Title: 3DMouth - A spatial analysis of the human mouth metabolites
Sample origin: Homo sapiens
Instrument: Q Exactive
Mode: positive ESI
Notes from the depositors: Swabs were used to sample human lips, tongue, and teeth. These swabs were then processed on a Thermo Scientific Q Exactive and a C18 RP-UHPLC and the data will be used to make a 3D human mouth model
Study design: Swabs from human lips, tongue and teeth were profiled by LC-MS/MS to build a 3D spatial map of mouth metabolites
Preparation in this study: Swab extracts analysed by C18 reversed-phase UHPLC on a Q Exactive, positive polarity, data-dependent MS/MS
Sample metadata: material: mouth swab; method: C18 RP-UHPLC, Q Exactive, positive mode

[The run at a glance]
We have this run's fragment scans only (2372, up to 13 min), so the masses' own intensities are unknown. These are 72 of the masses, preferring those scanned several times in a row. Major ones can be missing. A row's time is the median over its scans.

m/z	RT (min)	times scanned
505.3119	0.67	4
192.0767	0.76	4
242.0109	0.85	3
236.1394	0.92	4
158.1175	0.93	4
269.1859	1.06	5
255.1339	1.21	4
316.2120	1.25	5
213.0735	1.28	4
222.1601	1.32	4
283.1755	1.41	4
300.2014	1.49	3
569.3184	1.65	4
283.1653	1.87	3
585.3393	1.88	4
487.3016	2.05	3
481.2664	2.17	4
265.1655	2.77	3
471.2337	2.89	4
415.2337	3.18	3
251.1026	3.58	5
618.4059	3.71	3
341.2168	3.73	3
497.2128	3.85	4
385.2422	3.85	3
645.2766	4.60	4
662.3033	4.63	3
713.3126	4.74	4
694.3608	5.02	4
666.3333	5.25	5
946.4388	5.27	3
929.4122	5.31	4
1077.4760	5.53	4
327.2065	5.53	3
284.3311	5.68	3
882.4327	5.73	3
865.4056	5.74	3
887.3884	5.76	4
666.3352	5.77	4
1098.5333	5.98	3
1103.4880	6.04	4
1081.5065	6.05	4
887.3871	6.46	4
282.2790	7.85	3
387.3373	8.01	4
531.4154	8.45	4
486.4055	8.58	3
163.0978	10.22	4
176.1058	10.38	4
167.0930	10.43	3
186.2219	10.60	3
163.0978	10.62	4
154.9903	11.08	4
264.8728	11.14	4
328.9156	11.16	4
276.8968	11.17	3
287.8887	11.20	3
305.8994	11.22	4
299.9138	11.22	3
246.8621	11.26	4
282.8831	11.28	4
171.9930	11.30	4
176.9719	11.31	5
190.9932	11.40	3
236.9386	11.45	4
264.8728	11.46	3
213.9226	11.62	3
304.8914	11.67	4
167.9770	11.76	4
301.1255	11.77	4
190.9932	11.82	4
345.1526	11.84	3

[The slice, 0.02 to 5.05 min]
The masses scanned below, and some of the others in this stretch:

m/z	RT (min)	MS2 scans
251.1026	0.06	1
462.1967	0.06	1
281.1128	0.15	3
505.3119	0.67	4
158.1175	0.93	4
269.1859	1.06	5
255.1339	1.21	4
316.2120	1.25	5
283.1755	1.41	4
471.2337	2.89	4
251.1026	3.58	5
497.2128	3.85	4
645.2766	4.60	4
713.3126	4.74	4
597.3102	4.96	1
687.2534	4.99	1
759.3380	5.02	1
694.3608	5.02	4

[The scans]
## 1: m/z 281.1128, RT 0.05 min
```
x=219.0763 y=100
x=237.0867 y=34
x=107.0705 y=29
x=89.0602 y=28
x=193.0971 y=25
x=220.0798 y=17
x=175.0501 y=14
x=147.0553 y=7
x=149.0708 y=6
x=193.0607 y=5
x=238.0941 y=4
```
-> Ranked ion formulas (unconfirmed): C13H17N2O5+, score 0.57. The first would be C13H16N2O5 as [M+H]+. Assuming C13H17N2O5+: assigned ions: 237.0867 C11H13N2O4+, 219.0763 C11H11N2O3+, 193.0971 C10H13N2O2+, 193.0607 C9H9N2O3+, 175.0501 C9H7N2O2+, 149.0708 C8H9N2O+, 147.0553 C8H7N2O+, 107.0705 C4H11O3+, 89.0602 C4H9O2+.

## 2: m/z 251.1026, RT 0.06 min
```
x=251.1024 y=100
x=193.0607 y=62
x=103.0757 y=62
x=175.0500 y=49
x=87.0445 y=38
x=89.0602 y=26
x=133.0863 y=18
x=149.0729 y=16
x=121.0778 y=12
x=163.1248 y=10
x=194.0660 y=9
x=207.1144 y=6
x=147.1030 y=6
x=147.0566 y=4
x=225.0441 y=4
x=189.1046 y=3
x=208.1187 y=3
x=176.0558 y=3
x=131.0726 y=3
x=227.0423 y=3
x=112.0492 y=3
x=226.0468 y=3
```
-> Ranked ion formulas (unconfirmed): C12H15N2O4+, score 0.72. The first would be C12H14N2O4 as [M+H]+. Assuming C12H15N2O4+: peaks explained: 207.1144 C11H15N2O2+, 193.0607 C9H9N2O3+, 189.1046 C11H13N2O+, 175.0500 C9H7N2O2+, 163.1248 C10H15N2+, 149.0729 C8H9N2O+, 147.0566 C8H7N2O+, 121.0778 C7H9N2+, 103.0757 C5H11O2+, 89.0602 C4H9O2+, 87.0445 C4H7O2+.

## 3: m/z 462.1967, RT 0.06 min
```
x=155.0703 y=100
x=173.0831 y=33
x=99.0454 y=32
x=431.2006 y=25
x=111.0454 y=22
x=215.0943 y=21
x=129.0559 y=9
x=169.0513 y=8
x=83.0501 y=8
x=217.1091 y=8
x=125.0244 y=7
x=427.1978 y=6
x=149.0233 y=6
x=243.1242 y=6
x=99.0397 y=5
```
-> Best ion formula, uncertain: C20H32NO11+. Confidence 0.51.
Annotated peaks: 243.1242 = C12H19O5+ | 217.1091 = C10H17O5+ | 169.0513 = C8H9O4+ | 149.0233 = C8H5O3+ | 129.0559 = C6H9O3+ | 125.0244 = C6H5O3+ | 111.0454 = C6H7O2+ | 99.0454 = C5H7O2+ | 83.0501 = C5H7O+

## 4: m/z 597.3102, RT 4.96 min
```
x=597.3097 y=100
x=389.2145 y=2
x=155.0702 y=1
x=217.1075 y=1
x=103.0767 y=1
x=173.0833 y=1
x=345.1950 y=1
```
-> Ranked ion formulas (unconfirmed): C27H49O14+, score 0.27; C34H45O9+, score 0.09.

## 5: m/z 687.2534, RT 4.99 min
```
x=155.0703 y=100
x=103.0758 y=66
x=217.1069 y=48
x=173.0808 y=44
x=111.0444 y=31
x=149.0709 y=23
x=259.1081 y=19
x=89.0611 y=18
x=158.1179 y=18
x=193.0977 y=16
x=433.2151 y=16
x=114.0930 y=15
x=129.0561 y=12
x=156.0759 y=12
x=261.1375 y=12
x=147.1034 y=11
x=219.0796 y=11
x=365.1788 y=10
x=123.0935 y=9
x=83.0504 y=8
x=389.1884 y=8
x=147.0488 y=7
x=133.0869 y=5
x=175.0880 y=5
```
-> Fragments with one fitting formula: 123.0935 C7H11N2+, 89.0611 C4H9O2+.

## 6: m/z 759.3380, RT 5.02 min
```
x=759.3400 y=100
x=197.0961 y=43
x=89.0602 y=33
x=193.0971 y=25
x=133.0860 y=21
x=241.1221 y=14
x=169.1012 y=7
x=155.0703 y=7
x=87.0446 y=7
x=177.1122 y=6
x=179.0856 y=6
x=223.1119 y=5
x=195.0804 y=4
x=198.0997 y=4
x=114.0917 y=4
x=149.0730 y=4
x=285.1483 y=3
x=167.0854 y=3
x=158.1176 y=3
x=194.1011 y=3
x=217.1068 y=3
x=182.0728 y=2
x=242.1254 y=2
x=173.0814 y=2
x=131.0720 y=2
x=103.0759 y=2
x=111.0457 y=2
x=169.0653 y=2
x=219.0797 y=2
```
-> C34H56NaO17+; most likely C34H56O17 as [M+Na]+. No structure assigned. This ion alone may not settle the call. Confidence 0.78.
Annotated peaks: 759.3400 = precursor | 177.1122 = C8H17O4+ | 169.0653 = C12H9O+ | 133.0860 = C6H13O3+ | 131.0720 = C6H11O3+ | 111.0457 = C6H7O2+ | 103.0759 = C5H11O2+ | 89.0602 = C4H9O2+ | 87.0446 = C4H7O2+

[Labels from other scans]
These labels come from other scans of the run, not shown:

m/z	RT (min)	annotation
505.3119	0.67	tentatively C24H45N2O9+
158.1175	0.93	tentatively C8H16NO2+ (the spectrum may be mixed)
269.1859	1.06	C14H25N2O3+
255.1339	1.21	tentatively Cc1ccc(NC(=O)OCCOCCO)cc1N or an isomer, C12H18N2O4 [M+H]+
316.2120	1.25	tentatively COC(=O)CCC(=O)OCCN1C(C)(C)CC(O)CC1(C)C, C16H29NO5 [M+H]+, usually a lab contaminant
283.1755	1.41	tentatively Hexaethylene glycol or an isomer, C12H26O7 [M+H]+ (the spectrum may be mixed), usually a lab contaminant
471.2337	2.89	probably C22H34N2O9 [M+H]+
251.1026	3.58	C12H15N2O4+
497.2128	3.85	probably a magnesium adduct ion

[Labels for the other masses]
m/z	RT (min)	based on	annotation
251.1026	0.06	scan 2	unlabelled
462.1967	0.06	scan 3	tentatively C20H32NO11+
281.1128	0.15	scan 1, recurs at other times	unlabelled (perhaps background, or a peak's tail)
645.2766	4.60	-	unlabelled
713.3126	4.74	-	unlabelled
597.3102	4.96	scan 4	unlabelled
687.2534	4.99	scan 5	unlabelled
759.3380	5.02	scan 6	probably C34H56O17 [M+Na]+
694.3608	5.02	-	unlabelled